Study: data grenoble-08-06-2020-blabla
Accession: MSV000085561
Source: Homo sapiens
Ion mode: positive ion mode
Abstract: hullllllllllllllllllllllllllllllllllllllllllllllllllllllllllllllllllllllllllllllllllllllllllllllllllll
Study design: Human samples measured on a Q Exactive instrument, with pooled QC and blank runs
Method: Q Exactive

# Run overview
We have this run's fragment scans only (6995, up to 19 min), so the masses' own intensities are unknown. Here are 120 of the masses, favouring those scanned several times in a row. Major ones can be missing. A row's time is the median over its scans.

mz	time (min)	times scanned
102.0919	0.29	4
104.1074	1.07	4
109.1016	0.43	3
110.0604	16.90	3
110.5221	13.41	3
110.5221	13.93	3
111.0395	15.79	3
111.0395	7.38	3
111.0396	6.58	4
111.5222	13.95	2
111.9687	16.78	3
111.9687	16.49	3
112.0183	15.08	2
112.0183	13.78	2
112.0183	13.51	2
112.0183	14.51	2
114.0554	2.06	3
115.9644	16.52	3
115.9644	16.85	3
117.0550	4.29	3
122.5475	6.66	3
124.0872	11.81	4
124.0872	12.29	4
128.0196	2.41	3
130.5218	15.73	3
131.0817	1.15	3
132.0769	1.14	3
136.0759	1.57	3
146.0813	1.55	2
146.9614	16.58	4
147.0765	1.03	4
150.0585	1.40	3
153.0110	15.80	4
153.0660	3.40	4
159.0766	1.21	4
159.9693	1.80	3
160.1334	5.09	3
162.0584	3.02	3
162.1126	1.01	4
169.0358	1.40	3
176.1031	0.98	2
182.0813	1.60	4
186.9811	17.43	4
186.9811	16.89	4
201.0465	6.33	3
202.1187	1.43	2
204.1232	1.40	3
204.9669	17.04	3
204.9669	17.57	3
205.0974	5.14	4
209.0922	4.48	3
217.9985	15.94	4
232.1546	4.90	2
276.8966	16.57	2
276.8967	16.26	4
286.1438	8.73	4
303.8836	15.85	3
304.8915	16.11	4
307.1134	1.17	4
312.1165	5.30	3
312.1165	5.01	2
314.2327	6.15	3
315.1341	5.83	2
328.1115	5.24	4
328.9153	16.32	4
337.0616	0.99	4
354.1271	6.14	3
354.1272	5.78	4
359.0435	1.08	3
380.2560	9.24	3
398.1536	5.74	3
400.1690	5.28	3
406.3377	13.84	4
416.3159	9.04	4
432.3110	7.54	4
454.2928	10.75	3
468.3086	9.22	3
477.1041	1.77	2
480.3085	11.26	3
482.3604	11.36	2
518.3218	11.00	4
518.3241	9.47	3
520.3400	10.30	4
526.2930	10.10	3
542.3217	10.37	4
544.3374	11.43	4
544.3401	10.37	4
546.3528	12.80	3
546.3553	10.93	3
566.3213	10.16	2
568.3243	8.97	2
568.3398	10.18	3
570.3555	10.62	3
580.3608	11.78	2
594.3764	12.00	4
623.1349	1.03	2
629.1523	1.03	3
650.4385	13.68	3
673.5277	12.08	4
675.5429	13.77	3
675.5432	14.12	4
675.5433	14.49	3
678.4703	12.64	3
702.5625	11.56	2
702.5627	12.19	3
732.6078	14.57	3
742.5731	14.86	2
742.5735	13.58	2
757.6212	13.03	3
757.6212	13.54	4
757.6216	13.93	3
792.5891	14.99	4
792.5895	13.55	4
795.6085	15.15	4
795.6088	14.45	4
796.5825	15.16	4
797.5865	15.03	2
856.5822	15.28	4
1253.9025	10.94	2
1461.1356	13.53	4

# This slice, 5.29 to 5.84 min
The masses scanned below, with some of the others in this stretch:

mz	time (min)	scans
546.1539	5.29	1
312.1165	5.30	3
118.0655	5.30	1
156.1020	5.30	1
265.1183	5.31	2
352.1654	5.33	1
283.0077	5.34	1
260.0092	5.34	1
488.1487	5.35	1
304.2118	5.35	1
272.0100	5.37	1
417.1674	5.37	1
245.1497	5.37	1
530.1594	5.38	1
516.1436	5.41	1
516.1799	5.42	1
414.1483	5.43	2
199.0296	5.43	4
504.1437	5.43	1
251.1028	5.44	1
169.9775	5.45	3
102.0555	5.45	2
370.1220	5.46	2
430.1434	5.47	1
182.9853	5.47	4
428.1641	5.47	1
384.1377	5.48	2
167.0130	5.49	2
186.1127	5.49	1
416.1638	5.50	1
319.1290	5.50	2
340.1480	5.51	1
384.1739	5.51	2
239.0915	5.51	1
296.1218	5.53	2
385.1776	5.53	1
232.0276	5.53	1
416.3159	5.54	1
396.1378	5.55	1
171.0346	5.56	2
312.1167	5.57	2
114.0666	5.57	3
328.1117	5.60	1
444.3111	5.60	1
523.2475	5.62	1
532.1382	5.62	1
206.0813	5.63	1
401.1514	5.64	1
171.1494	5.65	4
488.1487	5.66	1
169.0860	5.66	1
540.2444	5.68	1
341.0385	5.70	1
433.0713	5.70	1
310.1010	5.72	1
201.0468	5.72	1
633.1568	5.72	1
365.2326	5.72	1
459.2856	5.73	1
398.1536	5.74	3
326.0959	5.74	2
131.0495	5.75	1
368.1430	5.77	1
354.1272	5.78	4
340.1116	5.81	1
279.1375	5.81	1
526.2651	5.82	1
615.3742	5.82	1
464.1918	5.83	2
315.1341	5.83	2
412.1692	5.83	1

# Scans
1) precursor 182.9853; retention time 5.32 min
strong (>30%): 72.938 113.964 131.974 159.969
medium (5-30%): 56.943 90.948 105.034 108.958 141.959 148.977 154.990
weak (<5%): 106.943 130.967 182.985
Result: Likely inorganic or metal-containing ion.

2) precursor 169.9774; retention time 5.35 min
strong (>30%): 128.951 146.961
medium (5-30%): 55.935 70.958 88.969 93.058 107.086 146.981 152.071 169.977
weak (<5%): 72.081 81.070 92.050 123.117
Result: Likely iron adduct ion: FeC4H6N2O2+.

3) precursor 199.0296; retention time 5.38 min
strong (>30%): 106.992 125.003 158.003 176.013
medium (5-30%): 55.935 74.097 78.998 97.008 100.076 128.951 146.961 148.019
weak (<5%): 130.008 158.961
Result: No confident match or formula.

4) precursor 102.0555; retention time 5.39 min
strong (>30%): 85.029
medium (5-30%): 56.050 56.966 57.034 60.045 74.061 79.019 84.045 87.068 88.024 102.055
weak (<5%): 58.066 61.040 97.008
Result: Likely formula C4H7NO2 ([M+H]+, ion C4H8NO2+).
Peak assignments:
- 56.050 C3H6N+ (loss of CH2O2)
- 57.034 C3H5O+ (loss of CH3NO)
- 60.045 C2H6NO+ (loss of C2H2O)
- 74.061 C3H8NO+ (loss of CO)
- 84.045 C4H6NO+ (loss of H2O)
- 85.029 C4H5O2+ (loss of NH3)
- 102.055 C4H8NO2+ precursor
Candidates for C4H7NO2 [M+H]+, with the chance of each:
- Acetoacetamide, CC(=O)CC(N)=O 27%
- other 73%

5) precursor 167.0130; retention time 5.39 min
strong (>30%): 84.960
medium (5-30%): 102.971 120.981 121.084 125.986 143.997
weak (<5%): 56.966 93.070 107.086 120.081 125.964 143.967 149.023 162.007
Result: Likely inorganic or metal-containing ion. A better scan would help confirm this.

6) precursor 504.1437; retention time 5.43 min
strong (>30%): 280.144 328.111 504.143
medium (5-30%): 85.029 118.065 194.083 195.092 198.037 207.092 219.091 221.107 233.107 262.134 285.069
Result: Low-mass fragments fit 118.065 C8H8N+, 85.029 C4H5O2+.

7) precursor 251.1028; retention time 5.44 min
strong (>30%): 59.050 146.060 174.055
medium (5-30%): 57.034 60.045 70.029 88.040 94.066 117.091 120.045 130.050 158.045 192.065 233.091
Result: Likely 2-acetamido-4-(2-aminophenyl)-4-oxobutanoic acid, CC(=O)NC(CC(=O)c1ccccc1N)C(=O)O (C12H14N2O4, [M+H]+).
Peak assignments:
- 57.034 C3H5O+ (loss of C9H10N2O3)
- 59.050 C3H7O+ (loss of C9H8N2O3)
- 60.045 C2H6NO+ (loss of C10H9NO3)
- 70.029 C3H4NO+ (loss of C9H11NO3)
- 88.040 C3H6NO2+ (loss of C9H9NO2)
- 94.066 C6H8N+ from *c1ccccc1N
- 120.045 C7H6NO+ from *C(=O)c1ccccc1N
- 130.050 C5H8NO3+ from *CC(NC(C)=O)C(=O)O
- 146.060 C9H8NO+ (loss of C3H7NO3)
- 158.045 C6H8NO4+ from *C(=O)CC(NC(C)=O)C(=O)O
- 174.055 C10H8NO2+ (loss of C2H7NO2)
- 192.065 C10H10NO3+ from *C(CC(=O)c1ccccc1N)C(=O)O
Candidates for C12H14N2O4 [M+H]+, with the chance of each:
- 2-acetamido-4-(2-aminophenyl)-4-oxobutanoic acid, CC(=O)NC(CC(=O)c1ccccc1N)C(=O)O 71%
- other 29%

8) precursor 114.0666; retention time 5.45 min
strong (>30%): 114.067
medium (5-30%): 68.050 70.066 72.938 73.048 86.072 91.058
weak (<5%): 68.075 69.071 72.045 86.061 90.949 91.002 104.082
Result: Ion formula C4H8N3O+; adduct and structure open. May be an in-source fragment.

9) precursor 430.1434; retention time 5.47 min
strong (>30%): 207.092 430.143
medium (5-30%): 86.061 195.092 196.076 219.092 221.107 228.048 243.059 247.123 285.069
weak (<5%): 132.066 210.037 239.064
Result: Likely formula C21H23N3O5S ([M+H]+, ion C21H24N3O5S+). Class: Benzothiazepines.
Peak assignments:
- 86.061 C4H8NO+
- 132.066 C5H10NO3+
- 195.092 C13H11N2+
- 207.092 C14H11N2+
- 219.092 C15H11N2+
- 221.107 C15H13N2+
- 228.048 C13H10NOS+
- 239.064 C14H11N2S+ (loss of C7H13NO5)
- 243.059 C13H11N2OS+ (loss of C8H13NO4)
- 430.143 C21H24N3O5S+ precursor
Candidates for C21H23N3O5S [M+H]+, with the chance of each:
- O=C(O)COCC[N+]1([O-])CCN(C2=Nc3ccccc3S(=O)c3ccccc32)CC1 (in silico) 7%
- O=C(O)COCCN1CCN(C2=Nc3ccccc3S(=O)(=O)c3ccccc32)CC1 (in silico) 4%
- other 89%

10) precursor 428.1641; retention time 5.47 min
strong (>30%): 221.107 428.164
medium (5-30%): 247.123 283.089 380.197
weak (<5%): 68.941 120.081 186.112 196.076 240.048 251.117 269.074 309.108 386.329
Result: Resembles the [M+H]+ spectrum of Quetiapine Sulfoxide ([O-][S+]1c2ccccc2N=C(N2CCN(CCOCCO)CC2)c2ccccc21, m/z 400.1689); the precursor differs by +CO. So [M+H]+ of C22H25N3O4S. The formula is firmer than the structure.
Peak assignments:
- 186.112 C9H16NO3+
- 221.107 C15H13N2+
- 380.197 C22H26N3O3+ (loss of OS)
- 428.164 C22H26N3O4S+ precursor

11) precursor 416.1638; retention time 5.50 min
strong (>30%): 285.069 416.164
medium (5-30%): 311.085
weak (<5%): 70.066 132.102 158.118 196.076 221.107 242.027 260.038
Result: Likely formula C21H25N3O4S ([M+H]+, ion C21H26N3O4S+).

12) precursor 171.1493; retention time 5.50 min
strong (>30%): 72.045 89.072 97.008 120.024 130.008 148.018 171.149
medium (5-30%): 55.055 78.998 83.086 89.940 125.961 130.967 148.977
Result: Likely formula C9H18N2O ([M+H]+, ion C9H19N2O+). Much of the strong signal is not assigned to this ion.

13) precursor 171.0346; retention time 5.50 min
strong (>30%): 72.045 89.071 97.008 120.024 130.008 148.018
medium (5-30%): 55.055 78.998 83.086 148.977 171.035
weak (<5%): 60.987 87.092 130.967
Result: No annotation.

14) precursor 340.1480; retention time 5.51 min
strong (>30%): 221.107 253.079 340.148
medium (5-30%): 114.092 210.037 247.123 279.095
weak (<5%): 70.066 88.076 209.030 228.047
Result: Ion formula C19H22N3OS+; adduct and structure open.

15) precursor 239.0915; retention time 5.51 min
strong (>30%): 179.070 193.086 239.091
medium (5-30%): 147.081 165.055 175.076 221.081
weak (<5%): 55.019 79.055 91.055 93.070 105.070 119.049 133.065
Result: Likely formula C12H14O5 ([M+H]+, ion C12H15O5+).
Peak assignments:
- 55.019 C3H3O+ (loss of C9H12O4)
- 91.055 C7H7+ (loss of C5H8O5)
- 93.070 C7H9+ (loss of C5H6O5)
- 105.070 C8H9+ (loss of C4H6O5)
- 133.065 C9H9O+ (loss of C3H6O4)
- 147.081 C10H11O+ (loss of C2H4O4)
- 165.055 C9H9O3+ (loss of C3H6O2)
- 175.076 C11H11O2+ (loss of CH2O2 + H2O)
- 179.070 C10H11O3+ (loss of C2H4O2)
- 193.086 C11H13O3+ (loss of CH2O2)
- 221.081 C12H13O4+ (loss of H2O)
- 239.091 C12H15O5+ precursor
Candidates for C12H14O5 [M+H]+, with the chance of each:
- 3-carboxy-4-methyl-5-propylene-2-furanpropanoic acid, CC=Cc1oc(CCC(=O)O)c(C(=O)O)c1C 40%
- 3,4-dimethyl-5-carboxyethyl-2-furanacrylic acid, Cc1c(C=CC(=O)O)oc(CCC(=O)O)c1C 5%
- other 55%

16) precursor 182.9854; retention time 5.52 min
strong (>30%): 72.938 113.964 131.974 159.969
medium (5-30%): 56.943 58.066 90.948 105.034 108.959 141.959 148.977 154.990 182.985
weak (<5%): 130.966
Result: Likely inorganic or metal-containing ion. A better scan would help confirm this.

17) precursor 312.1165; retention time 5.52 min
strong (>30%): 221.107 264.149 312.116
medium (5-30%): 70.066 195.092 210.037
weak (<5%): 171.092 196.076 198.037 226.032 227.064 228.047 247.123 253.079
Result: Likely 6-piperazin-1-ylbenzo[b][1,4]benzothiazepine 11-oxide, O=S1c2ccccc2N=C(N2CCNCC2)c2ccccc21 (C17H17N3OS, [M+H]+). Class: Benzothiazepines.
Peak assignments:
- 70.066 C4H8N+
- 195.092 C13H11N2+ (loss of C4H7NOS)
- 198.037 C12H8NS+ (loss of C5H10N2O)
- 210.037 C13H8NS+ (loss of C4H10N2O)
- 221.107 C15H13N2+ (loss of C2H5NOS)
- 227.064 C13H11N2S+ (loss of C4H7NO)
- 247.123 C17H15N2+ (loss of H3NOS)
- 312.116 C17H18N3OS+ precursor
Candidates for C17H17N3OS [M+H]+, with the chance of each:
- 6-piperazin-1-ylbenzo[b][1,4]benzothiazepine 11-oxide, O=S1c2ccccc2N=C(N2CCNCC2)c2ccccc21 76%
- other 24%

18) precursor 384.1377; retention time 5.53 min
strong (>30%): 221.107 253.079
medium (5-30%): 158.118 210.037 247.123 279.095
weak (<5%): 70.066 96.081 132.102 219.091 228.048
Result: Ion formula C20H22N3O3S+; adduct and structure open. A better scan would help confirm this.

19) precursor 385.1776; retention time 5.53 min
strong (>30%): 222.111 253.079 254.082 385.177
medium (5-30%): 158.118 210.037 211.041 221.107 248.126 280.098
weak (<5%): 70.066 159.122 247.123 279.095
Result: Tentative composition C21H26N3O2S+. The selected precursor is its M+1 isotope peak.

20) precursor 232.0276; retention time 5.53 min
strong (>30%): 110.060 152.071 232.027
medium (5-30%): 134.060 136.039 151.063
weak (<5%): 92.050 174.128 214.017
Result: Tentatively Paracetamol sulfate, CC(=O)Nc1ccc(OS(=O)(=O)O)cc1 (C8H9NO5S, [M+H]+). Class: Organic sulfuric acids and derivatives.
Peak assignments:
- 110.060 C6H8NO+ (loss of C2H2O4S)
- 134.060 C8H8NO+ (loss of H2O4S)
- 136.039 C7H6NO2+ (loss of CH4O3S)
- 152.071 C8H10NO2+ (loss of SO3)
- 232.027 C8H10NO5S+ precursor
Candidates for C8H9NO5S [M+H]+, with the chance of each:
- Paracetamol sulfate, CC(=O)Nc1ccc(OS(=O)(=O)O)cc1 56%
- other 44%

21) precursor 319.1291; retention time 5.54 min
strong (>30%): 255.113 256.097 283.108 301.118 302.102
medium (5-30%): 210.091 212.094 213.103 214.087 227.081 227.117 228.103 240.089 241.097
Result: Likely formula C16H18N2O5 ([M+H]+, ion C16H19N2O5+).

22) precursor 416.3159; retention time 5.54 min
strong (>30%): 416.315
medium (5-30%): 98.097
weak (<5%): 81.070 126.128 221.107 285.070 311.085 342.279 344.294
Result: Tentative composition C26H42NO3+.
Peak assignments:
- 81.070 C6H9+
- 98.097 C6H12N+
- 126.128 C8H16N+
- 416.315 C26H42NO3+ precursor
Candidates for C26H41NO3 [M+H]+, with the chance of each:
- CC(=O)OC1CCC2(C)C(CCC3C4CC(N5CCCCC5)C(=O)C4(C)CCC32)C1 7%
- CC1CCC2C(C)C3CCC4C5CC(=O)C6CC(O)CCC6(C)C5CC4(O)C3N2C1 6%
- CC1CCC2C(=O)C3CCC4C(CC5C4CC(O)C4CC(O)CCC45C)C3CN2C1 (in silico) 3%
- other 84%

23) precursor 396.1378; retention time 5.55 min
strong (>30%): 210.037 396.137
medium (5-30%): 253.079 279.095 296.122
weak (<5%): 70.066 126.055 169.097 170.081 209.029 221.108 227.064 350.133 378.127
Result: Likely formula C21H21N3O3S ([M+H]+, ion C21H22N3O3S+). Class: Benzothiazepines.
Peak assignments:
- 126.055 C6H8NO2+
- 170.081 C8H12NO3+
- 210.037 C13H8NS+ (loss of C8H14N2O3)
- 221.108 C15H13N2+ (loss of C6H9NO3S)
- 253.079 C15H13N2S+ (loss of C6H9NO3)
- 350.133 C20H20N3OS+ (loss of CH2O2)
- 396.137 C21H22N3O3S+ precursor
Candidates for C21H21N3O3S [M+H]+, with the chance of each:
- O=C(O)CCC(=O)N1CCN(C2=Nc3ccccc3Sc3ccccc32)CC1 (in silico) 21%
- other 79%

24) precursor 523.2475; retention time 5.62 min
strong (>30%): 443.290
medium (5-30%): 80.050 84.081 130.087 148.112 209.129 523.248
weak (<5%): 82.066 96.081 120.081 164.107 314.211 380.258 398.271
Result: Tentative composition C26H39N2O7S+.

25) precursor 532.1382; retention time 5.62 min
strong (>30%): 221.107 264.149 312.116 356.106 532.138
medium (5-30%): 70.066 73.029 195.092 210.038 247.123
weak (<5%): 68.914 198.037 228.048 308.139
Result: Low-mass fragments fit 73.029 C3H5O2+, 70.066 C4H8N+.

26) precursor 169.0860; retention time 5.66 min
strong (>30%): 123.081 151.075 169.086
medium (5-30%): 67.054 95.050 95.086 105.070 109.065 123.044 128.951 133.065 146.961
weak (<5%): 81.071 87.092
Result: Likely formula C9H12O3 ([M+H]+, ion C9H13O3+).
Peak assignments:
- 67.054 C5H7+ (loss of C4H6O3)
- 81.071 C6H9+ (loss of C3H4O3)
- 95.050 C6H7O+ (loss of C3H6O2)
- 95.086 C7H11+ (loss of C2H2O3)
- 105.070 C8H9+ (loss of CH2O2 + H2O)
- 109.065 C7H9O+ (loss of C2H4O2)
- 123.044 C7H7O2+ (loss of C2H6O)
- 123.081 C8H11O+ (loss of CH2O2)
- 133.065 C9H9O+ (loss of 2 H2O)
- 151.075 C9H11O2+ (loss of H2O)
- 169.086 C9H13O3+ precursor
Candidates for C9H12O3 [M+H]+, with the chance of each:
- Epoxyoxophorone, CC1(C)CC(=O)C2OC2(C)C1=O 18%
- other 82%

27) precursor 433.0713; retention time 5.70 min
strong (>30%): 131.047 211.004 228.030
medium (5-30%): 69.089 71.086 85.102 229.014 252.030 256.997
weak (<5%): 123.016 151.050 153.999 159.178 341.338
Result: Low-mass fragments fit 85.102 C6H13+, 71.086 C5H11+.

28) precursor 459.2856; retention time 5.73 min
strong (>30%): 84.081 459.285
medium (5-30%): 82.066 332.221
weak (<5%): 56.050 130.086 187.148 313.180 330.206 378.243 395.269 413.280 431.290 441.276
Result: Low-mass fragments fit 130.086 C6H12NO2+, 84.081 C5H10N+, 82.066 C5H8N+. Commonly read as 84.081 (lysine or pipecolate immonium), though other structures fit.

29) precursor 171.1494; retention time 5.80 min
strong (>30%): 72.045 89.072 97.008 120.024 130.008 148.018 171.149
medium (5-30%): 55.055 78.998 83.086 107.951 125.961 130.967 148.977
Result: Likely formula C9H18N2O ([M+H]+, ion C9H19N2O+). Much of the strong signal is not assigned to this ion.

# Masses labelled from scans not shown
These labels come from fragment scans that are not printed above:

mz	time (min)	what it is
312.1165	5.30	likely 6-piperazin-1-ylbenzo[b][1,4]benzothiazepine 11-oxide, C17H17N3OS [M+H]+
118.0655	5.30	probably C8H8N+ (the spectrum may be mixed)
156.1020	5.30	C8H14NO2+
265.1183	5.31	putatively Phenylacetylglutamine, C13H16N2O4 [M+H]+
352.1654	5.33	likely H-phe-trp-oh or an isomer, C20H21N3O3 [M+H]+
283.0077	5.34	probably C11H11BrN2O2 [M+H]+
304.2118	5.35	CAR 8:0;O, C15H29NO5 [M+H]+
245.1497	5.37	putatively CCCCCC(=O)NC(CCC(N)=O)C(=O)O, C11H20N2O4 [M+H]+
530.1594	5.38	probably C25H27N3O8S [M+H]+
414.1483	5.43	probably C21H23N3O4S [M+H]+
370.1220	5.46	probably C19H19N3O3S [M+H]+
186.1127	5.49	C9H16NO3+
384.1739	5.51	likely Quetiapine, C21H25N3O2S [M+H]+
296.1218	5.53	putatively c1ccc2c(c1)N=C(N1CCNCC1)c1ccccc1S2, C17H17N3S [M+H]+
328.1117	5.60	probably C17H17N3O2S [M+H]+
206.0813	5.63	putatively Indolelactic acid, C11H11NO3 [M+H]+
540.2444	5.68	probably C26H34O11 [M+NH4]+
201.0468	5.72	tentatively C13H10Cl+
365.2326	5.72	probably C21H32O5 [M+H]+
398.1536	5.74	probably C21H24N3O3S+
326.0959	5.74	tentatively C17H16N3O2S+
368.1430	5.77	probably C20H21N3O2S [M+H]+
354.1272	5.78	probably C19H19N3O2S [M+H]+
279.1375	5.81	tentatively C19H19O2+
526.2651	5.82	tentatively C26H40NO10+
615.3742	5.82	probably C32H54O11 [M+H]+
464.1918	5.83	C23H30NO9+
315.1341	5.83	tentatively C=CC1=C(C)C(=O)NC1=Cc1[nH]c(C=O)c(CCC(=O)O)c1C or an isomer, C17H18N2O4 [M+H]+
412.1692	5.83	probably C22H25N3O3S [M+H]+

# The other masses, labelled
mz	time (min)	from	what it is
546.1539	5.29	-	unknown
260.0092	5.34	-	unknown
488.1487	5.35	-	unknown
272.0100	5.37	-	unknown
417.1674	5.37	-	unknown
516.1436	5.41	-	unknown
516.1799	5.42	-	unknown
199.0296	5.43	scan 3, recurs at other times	unknown (perhaps background, or a peak's tail)
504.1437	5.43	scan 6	unknown
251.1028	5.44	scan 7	likely 2-acetamido-4-(2-aminophenyl)-4-oxobutanoic acid, C12H14N2O4 [M+H]+
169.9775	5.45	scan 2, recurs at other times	probably an iron adduct ion (perhaps background, or a peak's tail)
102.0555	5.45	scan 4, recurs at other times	probably C4H7NO2 [M+H]+ (perhaps background, or a peak's tail)
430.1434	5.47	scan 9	probably C21H23N3O5S [M+H]+
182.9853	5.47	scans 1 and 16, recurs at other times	probably an inorganic or metal-containing ion (perhaps background, or a peak's tail)
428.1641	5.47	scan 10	probably C22H25N3O4S [M+H]+
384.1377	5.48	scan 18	probably C20H22N3O3S+
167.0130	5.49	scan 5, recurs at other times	probably an inorganic or metal-containing ion (perhaps background, or a peak's tail)
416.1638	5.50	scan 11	probably C21H25N3O4S [M+H]+
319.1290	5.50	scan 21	probably C16H18N2O5 [M+H]+
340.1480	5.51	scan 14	probably C19H22N3OS+
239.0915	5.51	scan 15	probably C12H14O5 [M+H]+
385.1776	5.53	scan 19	perhaps an isotope peak of C21H26N3O2S+
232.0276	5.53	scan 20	tentatively Paracetamol sulfate, C8H9NO5S [M+H]+
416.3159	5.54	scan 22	tentatively C26H42NO3+
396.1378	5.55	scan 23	probably C21H21N3O3S [M+H]+
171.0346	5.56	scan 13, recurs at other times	unknown (perhaps background, or a peak's tail)
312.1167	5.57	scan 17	likely 6-piperazin-1-ylbenzo[b][1,4]benzothiazepine 11-oxide, C17H17N3OS [M+H]+
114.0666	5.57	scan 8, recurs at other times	probably C4H8N3O+ (perhaps background, or a peak's tail)
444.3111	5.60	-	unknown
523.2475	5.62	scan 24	tentatively C26H39N2O7S+
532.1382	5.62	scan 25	unknown
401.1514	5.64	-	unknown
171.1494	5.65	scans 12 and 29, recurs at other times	probably C9H18N2O [M+H]+ (the spectrum may be mixed) (perhaps background, or a peak's tail)
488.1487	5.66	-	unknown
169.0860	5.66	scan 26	probably C9H12O3 [M+H]+
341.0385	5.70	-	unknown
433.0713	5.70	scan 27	unknown
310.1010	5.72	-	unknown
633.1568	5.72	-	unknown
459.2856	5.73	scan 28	unknown
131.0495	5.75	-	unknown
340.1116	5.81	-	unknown